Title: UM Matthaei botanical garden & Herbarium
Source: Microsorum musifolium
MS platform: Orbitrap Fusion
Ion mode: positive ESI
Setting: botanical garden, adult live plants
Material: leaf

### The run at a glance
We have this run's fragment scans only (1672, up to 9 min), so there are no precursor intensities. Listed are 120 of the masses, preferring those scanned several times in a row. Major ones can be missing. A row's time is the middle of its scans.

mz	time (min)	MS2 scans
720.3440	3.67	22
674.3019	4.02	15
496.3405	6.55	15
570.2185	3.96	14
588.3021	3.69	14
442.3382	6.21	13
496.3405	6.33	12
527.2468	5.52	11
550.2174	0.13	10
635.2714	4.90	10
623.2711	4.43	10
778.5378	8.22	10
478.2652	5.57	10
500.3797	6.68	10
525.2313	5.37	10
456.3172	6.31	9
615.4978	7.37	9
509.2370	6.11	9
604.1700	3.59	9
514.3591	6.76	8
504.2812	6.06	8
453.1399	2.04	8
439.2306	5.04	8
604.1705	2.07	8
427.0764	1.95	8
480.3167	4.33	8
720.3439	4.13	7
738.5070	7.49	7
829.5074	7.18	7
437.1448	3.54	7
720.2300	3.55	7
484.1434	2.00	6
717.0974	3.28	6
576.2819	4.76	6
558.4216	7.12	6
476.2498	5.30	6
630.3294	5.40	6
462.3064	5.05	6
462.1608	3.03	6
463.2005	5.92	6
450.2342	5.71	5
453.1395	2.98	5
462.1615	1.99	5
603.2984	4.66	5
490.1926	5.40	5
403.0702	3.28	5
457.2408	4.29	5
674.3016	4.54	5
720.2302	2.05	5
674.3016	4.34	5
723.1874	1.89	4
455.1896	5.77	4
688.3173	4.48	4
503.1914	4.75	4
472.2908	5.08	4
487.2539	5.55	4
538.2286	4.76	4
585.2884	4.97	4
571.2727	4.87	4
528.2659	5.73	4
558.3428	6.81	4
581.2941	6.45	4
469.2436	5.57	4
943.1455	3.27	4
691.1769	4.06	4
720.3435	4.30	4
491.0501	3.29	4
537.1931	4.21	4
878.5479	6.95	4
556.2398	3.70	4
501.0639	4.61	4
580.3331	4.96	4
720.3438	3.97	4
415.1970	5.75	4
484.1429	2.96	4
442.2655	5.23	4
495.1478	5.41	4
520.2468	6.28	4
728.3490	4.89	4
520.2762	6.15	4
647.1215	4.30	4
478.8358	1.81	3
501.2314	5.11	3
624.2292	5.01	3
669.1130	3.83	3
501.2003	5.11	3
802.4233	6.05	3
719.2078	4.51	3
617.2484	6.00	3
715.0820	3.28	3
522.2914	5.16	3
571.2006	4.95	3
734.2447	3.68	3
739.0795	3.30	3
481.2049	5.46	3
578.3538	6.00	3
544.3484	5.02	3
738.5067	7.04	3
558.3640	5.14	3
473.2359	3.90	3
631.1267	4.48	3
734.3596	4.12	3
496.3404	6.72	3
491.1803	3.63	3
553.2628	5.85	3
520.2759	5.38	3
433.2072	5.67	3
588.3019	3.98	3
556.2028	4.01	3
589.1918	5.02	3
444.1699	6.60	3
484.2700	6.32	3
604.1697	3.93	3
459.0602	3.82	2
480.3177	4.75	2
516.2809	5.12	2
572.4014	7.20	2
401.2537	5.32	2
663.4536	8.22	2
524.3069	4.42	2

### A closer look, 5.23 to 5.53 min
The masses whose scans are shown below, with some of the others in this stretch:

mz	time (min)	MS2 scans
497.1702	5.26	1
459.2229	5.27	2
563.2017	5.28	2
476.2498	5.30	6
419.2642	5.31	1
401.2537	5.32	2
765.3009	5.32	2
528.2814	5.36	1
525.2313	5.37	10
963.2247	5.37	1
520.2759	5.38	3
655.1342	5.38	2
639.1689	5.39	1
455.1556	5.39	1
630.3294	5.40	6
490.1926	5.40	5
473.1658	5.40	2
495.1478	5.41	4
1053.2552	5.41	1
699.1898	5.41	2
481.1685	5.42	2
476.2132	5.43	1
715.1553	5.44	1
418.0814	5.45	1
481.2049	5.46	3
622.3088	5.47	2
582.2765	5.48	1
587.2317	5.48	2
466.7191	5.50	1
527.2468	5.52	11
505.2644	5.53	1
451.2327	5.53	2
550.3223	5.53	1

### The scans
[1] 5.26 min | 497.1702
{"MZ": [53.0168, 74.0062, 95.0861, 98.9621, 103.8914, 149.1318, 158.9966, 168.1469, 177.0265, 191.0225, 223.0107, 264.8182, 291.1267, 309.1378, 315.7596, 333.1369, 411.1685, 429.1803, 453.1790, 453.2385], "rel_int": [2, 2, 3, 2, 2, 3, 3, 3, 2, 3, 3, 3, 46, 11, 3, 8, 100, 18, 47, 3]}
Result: Probably not a sample metabolite as such: nickel adduct ion, NiC18H37N3O7S+.

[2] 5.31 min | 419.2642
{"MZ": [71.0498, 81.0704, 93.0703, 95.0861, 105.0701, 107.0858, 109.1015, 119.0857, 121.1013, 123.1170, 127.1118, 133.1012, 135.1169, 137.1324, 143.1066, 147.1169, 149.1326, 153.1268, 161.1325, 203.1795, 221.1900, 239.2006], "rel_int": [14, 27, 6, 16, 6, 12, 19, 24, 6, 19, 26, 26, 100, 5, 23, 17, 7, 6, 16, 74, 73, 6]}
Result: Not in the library, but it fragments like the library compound (CC(O)CCC1C(COC2OC(CO)C(O)C(O)C2O)CC(O)CC1(C)C) offset by +26.0157 = +C2H2. Ion C21H39O8+, neutral C21H38O8. The link is tentative.
Assigned peaks: 81.0704: C6H9+; 93.0703: C7H9+; 95.0861: C7H11+; 105.0701: C8H9+; 107.0858: C8H11+; 109.1015: C8H13+; 119.0857: C9H11+; 121.1013: C9H13+; 123.1170: C9H15+; 133.1012: C10H13+; 135.1169: C10H15+; 137.1324: C10H17+; 147.1169: C11H15+; 149.1326: C11H17+; 161.1325: C12H17+; 203.1795: C15H23+; 221.1900: C15H25O+; 239.2006: C15H27O2+

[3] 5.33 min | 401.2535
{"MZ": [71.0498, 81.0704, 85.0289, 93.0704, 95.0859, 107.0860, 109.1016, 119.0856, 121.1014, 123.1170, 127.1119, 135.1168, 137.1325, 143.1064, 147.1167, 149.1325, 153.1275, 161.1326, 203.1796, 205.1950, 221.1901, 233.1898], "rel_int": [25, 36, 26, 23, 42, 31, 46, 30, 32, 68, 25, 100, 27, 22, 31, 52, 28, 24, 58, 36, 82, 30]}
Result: C21H37O7+; most likely C21H36O7 as [M+H]+. No structure assigned.
Assigned peaks: 71.0498: C4H7O+; 81.0704: C6H9+; 85.0289: C4H5O2+; 93.0704: C7H9+; 95.0859: C7H11+; 107.0860: C8H11+; 109.1016: C8H13+; 119.0856: C9H11+; 121.1014: C9H13+; 123.1170: C9H15+; 127.1119: C8H15O+; 135.1168: C10H15+; 137.1325: C10H17+; 143.1064: C8H15O2+; 147.1167: C11H15+; 149.1325: C11H17+; 153.1275: C10H17O+; 161.1326: C12H17+; 203.1796: C15H23+; 205.1950: C15H25+; 221.1901: C15H25O+; 233.1898: C16H25O+

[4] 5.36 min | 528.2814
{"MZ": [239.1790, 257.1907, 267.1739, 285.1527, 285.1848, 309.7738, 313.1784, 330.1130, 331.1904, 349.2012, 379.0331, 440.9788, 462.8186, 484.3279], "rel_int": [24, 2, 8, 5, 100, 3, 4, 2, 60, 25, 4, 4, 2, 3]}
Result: C26H42NO10+; most likely C26H38O10 as [M+NH4]+. No structure assigned.
Assigned peaks: 239.1790: C18H23+; 267.1739: C19H23O+; 285.1848: C19H25O2+; 331.1904: C20H27O4+; 349.2012: C20H29O5+

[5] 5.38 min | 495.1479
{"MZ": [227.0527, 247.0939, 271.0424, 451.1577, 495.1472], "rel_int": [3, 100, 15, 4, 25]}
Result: C21H28NaO12+; most likely C21H28O12 as [M+Na]+. No structure assigned.
Assigned peaks: 247.0939: C12H16NaO4+; 271.0424: C9H12NaO8+; 495.1472: C21H28NaO12+ (precursor)

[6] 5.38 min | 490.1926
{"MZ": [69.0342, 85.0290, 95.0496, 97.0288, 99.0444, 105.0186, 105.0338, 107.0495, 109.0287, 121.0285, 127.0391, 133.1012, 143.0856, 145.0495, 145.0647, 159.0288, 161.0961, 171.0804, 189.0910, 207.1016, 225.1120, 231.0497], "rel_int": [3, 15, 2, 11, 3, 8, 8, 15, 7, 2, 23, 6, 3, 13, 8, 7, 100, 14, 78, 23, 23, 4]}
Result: Appears at about the same time as scan 5, and together they fit one molecule, C21H28O12, as [M+Na]+ there and [M+NH4]+ here. So this ion is probably C21H32NO12+.
Assigned peaks: 85.0290: C4H5O2+; 97.0288: C5H5O2+; 105.0186: C3H5O4+; 105.0338: C7H5O+; 107.0495: C7H7O+; 109.0287: C6H5O2+; 127.0391: C6H7O3+; 133.1012: C10H13+; 145.0495: C6H9O4+; 145.0647: C10H9O+; 159.0288: C6H7O5+; 161.0961: C11H13O+; 171.0804: C12H11O+; 189.0910: C12H13O2+; 207.1016: C12H15O3+; 225.1120: C12H17O4+

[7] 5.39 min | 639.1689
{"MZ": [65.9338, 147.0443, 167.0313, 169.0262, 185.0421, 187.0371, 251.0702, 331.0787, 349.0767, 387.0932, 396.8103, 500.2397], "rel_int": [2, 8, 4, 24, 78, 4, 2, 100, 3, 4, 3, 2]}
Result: Ion formula C30H32NaO14+; adduct and structure open. Likely class: Cinnamic acids and derivatives.
Assigned peaks: 147.0443: C9H7O2+; 167.0313: C6H8NaO4+; 169.0262: C9H6NaO2+; 185.0421: C6H10NaO5+; 331.0787: C15H16NaO7+

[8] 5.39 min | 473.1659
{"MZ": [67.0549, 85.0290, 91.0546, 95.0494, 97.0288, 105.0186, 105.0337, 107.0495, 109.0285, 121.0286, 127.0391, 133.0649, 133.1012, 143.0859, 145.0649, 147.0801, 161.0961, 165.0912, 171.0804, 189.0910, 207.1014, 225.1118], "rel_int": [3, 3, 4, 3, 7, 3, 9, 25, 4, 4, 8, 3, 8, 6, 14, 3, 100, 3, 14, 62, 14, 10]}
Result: Appears at about the same time as scan 5, and the two masses fit one molecule, C21H28O12, as [M+Na]+ there and [M+H]+ here. The ion is then C21H29O12+.
Assigned peaks: 97.0288: C5H5O2+; 105.0337: C7H5O+; 107.0495: C7H7O+; 127.0391: C6H7O3+; 133.1012: C10H13+; 143.0859: C11H11+; 145.0649: C10H9O+; 161.0961: C11H13O+; 171.0804: C12H11O+; 189.0910: C12H13O2+; 207.1014: C12H15O3+; 225.1118: C12H17O4+

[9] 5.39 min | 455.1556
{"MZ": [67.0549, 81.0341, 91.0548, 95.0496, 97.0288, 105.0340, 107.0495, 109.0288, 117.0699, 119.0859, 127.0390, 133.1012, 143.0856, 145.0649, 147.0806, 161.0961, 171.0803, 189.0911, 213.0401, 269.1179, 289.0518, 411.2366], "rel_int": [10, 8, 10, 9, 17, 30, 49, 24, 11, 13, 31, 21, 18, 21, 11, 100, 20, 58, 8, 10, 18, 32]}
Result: Tentative composition C21H27O11+.
Assigned peaks: 67.0549: C5H7+; 81.0341: C5H5O+; 91.0548: C7H7+; 95.0496: C6H7O+; 97.0288: C5H5O2+; 105.0340: C7H5O+; 107.0495: C7H7O+; 109.0288: C6H5O2+; 117.0699: C9H9+; 119.0859: C9H11+; 127.0390: C6H7O3+; 133.1012: C10H13+; 143.0856: C11H11+; 145.0649: C10H9O+; 147.0806: C10H11O+; 161.0961: C11H13O+; 171.0803: C12H11O+; 189.0911: C12H13O2+; 213.0401: C9H9O6+; 269.1179: C17H17O3+

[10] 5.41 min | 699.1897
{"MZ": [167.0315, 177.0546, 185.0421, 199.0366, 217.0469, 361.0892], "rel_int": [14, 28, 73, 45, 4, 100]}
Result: Ion formula C32H36NaO16+; adduct and structure open. Likely class: Cinnamic acids and derivatives.
Assigned peaks: 167.0315: C6H8NaO4+; 177.0546: C10H9O3+; 185.0421: C6H10NaO5+; 199.0366: C10H8NaO3+; 217.0469: C10H10NaO4+; 361.0892: C16H18NaO8+

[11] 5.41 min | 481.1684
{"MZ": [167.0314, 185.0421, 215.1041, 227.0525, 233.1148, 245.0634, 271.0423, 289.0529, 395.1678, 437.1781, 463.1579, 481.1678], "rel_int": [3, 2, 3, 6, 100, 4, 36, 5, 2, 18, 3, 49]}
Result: C21H30NaO11+; most likely C21H30O11 as [M+Na]+. No structure assigned.
Assigned peaks: 227.0525: C8H12NaO6+; 233.1148: C12H18NaO3+; 271.0423: C9H12NaO8+; 289.0529: C9H14NaO9+; 437.1781: C20H30NaO9+ (CO2 lost); 481.1678: C21H30NaO11+ (precursor)

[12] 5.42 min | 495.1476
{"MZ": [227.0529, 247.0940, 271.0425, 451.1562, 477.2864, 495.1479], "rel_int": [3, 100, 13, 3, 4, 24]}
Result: C21H28NaO12+; most likely C21H28O12 as [M+Na]+. No structure assigned.
Assigned peaks: 247.0940: C12H16NaO4+; 271.0425: C9H12NaO8+; 495.1479: C21H28NaO12+ (precursor)

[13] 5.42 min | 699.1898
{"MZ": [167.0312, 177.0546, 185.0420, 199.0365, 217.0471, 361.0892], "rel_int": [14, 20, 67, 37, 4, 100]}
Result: Ion formula C32H36NaO16+; adduct and structure open. Likely class: Cinnamic acids and derivatives.
Assigned peaks: 167.0312: C6H8NaO4+; 177.0546: C10H9O3+; 185.0420: C6H10NaO5+; 199.0365: C10H8NaO3+; 361.0892: C16H18NaO8+

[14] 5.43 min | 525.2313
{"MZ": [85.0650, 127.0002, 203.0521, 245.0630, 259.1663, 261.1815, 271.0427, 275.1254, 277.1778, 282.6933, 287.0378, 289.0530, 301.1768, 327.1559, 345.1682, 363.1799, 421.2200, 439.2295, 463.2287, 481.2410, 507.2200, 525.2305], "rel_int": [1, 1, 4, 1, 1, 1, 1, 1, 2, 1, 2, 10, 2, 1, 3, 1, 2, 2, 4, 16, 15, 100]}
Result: C24H38NaO11+; most likely C24H38O11 as [M+Na]+. No structure assigned.
Assigned peaks: 85.0650: C5H9O+; 127.0002: C3H4NaO4+; 203.0521: C6H12NaO6+; 245.0630: C8H14NaO7+; 259.1663: C15H24NaO2+; 271.0427: C9H12NaO8+; 275.1254: C14H20NaO4+; 277.1778: C15H26NaO3+; 287.0378: C9H12NaO9+; 289.0530: C9H14NaO9+; 301.1768: C17H26NaO3+; 327.1559: C18H24NaO4+; 345.1682: C18H26NaO5+; 363.1799: C20H27O6+; 421.2200: C21H34NaO7+; 439.2295: C21H36NaO8+ (C3H2O3 lost); 463.2287: C23H36NaO8+ (CH2O3 lost); 481.2410: C23H38NaO9+ (CO2 lost); 507.2200: C24H36NaO10+ (H2O lost); 525.2305: C24H38NaO11+ (precursor)

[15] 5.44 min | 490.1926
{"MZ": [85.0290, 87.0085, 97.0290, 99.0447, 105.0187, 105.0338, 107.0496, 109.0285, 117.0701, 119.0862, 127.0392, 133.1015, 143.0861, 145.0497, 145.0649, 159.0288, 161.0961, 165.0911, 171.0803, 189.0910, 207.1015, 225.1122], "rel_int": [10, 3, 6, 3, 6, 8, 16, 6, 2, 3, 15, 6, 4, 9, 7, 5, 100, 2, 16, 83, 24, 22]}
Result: Elutes with scan 5, and together they fit one molecule, C21H28O12, as [M+Na]+ there and [M+NH4]+ here. That would make the ion C21H32NO12+.
Assigned peaks: 85.0290: C4H5O2+; 97.0290: C5H5O2+; 105.0187: C3H5O4+; 105.0338: C7H5O+; 107.0496: C7H7O+; 109.0285: C6H5O2+; 127.0392: C6H7O3+; 133.1015: C10H13+; 145.0497: C6H9O4+; 145.0649: C10H9O+; 159.0288: C6H7O5+; 161.0961: C11H13O+; 171.0803: C12H11O+; 189.0910: C12H13O2+; 207.1015: C12H15O3+; 225.1122: C12H17O4+

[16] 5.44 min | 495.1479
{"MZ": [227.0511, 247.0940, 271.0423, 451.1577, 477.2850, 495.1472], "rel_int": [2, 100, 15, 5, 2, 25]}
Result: C21H28NaO12+; most likely C21H28O12 as [M+Na]+. No structure assigned.
Assigned peaks: 247.0940: C12H16NaO4+; 271.0423: C9H12NaO8+; 451.1577: C20H28NaO10+ (CO2 lost); 495.1472: C21H28NaO12+ (precursor)

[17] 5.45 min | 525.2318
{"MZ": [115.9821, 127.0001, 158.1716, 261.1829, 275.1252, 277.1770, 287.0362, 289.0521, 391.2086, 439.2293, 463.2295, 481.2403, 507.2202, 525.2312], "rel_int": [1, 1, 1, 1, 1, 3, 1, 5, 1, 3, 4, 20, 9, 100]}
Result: C24H38NaO11+; most likely C24H38O11 as [M+Na]+. No structure assigned.
Assigned peaks: 127.0001: C3H4NaO4+; 261.1829: C15H26NaO2+; 275.1252: C14H20NaO4+; 277.1770: C15H26NaO3+; 289.0521: C9H14NaO9+; 391.2086: C20H32NaO6+; 439.2293: C21H36NaO8+ (C3H2O3 lost); 463.2295: C23H36NaO8+ (CH2O3 lost); 481.2403: C23H38NaO9+ (CO2 lost); 507.2202: C24H36NaO10+ (H2O lost); 525.2312: C24H38NaO11+ (precursor)

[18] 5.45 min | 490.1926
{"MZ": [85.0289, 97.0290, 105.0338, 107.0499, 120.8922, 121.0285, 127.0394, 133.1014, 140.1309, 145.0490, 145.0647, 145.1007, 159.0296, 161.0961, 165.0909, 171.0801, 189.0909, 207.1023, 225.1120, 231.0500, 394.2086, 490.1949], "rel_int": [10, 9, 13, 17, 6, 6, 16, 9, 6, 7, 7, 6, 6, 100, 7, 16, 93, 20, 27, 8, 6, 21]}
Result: Appears at about the same time as scan 5, and together they fit one molecule, C21H28O12, as [M+Na]+ there and [M+NH4]+ here. The ion is then C21H32NO12+.
Assigned peaks: 85.0289: C4H5O2+; 97.0290: C5H5O2+; 105.0338: C7H5O+; 107.0499: C7H7O+; 121.0285: C7H5O2+; 127.0394: C6H7O3+; 133.1014: C10H13+; 145.0490: C6H9O4+; 145.0647: C10H9O+; 145.1007: C11H13+; 159.0296: C6H7O5+; 161.0961: C11H13O+; 165.0909: C10H13O2+; 171.0801: C12H11O+; 189.0909: C12H13O2+; 207.1023: C12H15O3+; 225.1120: C12H17O4+; 231.0500: C9H11O7+; 490.1949: C21H32NO12+ (precursor)

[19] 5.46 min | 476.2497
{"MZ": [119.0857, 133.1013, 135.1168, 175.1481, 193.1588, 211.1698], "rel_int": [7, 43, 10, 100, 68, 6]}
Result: C22H38NO10+; most likely C22H34O10 as [M+NH4]+. No structure assigned.
Assigned peaks: 119.0857: C9H11+; 133.1013: C10H13+; 135.1168: C10H15+; 175.1481: C13H19+; 193.1588: C13H21O+; 211.1698: C13H23O2+
Possible structures for C22H34O10 [M+NH4]+ (probability): CC1=CC(=O)CC(C)(C)C1CCC(C)OC1OC(COC(=O)CC(=O)O)C(O)C(O)C1O, p=26%; other, p=74%

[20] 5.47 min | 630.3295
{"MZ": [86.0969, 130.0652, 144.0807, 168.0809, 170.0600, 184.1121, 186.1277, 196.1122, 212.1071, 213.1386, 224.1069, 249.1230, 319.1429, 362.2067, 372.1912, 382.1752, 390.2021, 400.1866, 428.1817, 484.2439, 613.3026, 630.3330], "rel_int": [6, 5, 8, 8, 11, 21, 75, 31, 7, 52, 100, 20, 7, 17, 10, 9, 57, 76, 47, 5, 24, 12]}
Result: C35H44N5O6+; most likely C35H43N5O6 as [M+H]+. No structure assigned.
Assigned peaks: 86.0969: C5H12N+; 130.0652: C9H8N+; 144.0807: C10H10N+; 168.0809: C12H10N+; 170.0600: C11H8NO+; 184.1121: C13H14N+; 186.1277: C13H16N+; 196.1122: C14H14N+; 212.1071: C14H14NO+; 213.1386: C14H17N2+; 224.1069: C15H14NO+; 249.1230: C13H17N2O3+; 362.2067: C19H28N3O4+; 372.1912: C20H26N3O4+; 382.1752: C21H24N3O4+; 390.2021: C20H28N3O5+; 400.1866: C21H26N3O5+; 428.1817: C22H26N3O6+; 484.2439: C26H34N3O6+; 613.3026: C35H41N4O6+ (NH3 lost); 630.3330: C35H44N5O6+ (precursor)

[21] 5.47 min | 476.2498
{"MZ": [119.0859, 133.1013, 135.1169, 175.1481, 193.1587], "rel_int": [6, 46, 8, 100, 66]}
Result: C22H38NO10+; most likely C22H34O10 as [M+NH4]+. No structure assigned.
Assigned peaks: 119.0859: C9H11+; 133.1013: C10H13+; 135.1169: C10H15+; 175.1481: C13H19+; 193.1587: C13H21O+
Possible structures for C22H34O10 [M+NH4]+ (probability): CC1=CC(=O)CC(C)(C)C1CCC(C)OC1OC(COC(=O)CC(=O)O)C(O)C(O)C1O, p=26%; other, p=74%

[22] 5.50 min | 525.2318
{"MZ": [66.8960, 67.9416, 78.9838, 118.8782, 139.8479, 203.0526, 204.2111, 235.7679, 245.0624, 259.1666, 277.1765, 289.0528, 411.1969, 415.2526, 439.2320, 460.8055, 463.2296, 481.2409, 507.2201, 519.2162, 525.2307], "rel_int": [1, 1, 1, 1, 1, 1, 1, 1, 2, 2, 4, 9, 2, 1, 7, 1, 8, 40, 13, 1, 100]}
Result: C24H38NaO11+; most likely C24H38O11 as [M+Na]+. No structure assigned.
Assigned peaks: 245.0624: C8H14NaO7+; 259.1666: C15H24NaO2+; 277.1765: C15H26NaO3+; 289.0528: C9H14NaO9+; 463.2296: C23H36NaO8+ (CH2O3 lost); 481.2409: C23H38NaO9+ (CO2 lost); 507.2201: C24H36NaO10+ (H2O lost); 525.2307: C24H38NaO11+ (precursor)

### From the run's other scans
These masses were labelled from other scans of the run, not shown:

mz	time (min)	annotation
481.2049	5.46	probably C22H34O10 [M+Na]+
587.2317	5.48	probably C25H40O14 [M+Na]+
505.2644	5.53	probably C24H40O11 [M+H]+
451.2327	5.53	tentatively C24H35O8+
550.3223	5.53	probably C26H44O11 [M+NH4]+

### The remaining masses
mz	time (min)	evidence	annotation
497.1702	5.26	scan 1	probably a nickel adduct ion
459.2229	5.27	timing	probably [M+H]+ of the molecule that gives 476.2498 (C22H34O10)
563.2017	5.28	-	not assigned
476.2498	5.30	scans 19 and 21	probably C22H34O10 [M+NH4]+
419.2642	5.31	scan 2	C21H39O8+
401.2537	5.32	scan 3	probably C21H36O7 [M+H]+
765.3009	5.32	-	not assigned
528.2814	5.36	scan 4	probably C26H38O10 [M+NH4]+
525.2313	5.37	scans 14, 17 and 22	probably C24H38O11 [M+Na]+
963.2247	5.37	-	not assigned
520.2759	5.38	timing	probably [M+NH4]+ of the molecule that gives 525.2313 (C24H38O11)
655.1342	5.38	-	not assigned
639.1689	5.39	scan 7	C30H32NaO14+
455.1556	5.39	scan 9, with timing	probably [M+H-H2O]+ of the molecule that gives 490.1926 (C21H28O12)
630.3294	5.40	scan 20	probably C35H43N5O6 [M+H]+
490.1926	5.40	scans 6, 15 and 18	probably C21H28O12 [M+NH4]+
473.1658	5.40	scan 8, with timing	probably [M+H]+ of the molecule that gives 490.1926 (C21H28O12)
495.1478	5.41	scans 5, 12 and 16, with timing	probably [M+Na]+ of the molecule that gives 490.1926 (C21H28O12)
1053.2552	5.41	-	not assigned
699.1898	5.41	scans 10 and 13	C32H36NaO16+
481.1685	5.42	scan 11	probably C21H30O11 [M+Na]+
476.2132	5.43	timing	probably [M+NH4]+ of the molecule that gives 481.1685 (C21H30O11)
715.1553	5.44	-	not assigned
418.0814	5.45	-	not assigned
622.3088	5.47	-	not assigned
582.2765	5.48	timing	probably [M+NH4]+ of the molecule that gives 587.2317 (C25H40O14)
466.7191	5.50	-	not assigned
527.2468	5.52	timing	probably [M+Na]+ of the molecule that gives 505.2644 (C24H40O11)

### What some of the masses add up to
- At 5.30 min, 2 masses probably come from one molecule, C22H34O10: 476.2498 [M+NH4]+ and 459.2229 [M+H]+.
- At 5.37 min, 2 masses probably come from one molecule, C24H38O11: 525.2313 [M+Na]+ and 520.2759 [M+NH4]+.
- At 5.40 min, 4 masses probably come from one molecule, C21H28O12: 490.1926 [M+NH4]+, 473.1658 [M+H]+, 495.1478 [M+Na]+ and 455.1556 [M+H-H2O]+.
- At 5.42 min, 2 masses probably come from one molecule, C21H30O11: 481.1685 [M+Na]+ and 476.2132 [M+NH4]+.
- At 5.48 min, 2 masses probably come from one molecule, C25H40O14: 587.2317 [M+Na]+ and 582.2765 [M+NH4]+.
- At 5.53 min, 2 masses probably come from one molecule, C24H40O11: 505.2644 [M+H]+ and 527.2468 [M+Na]+.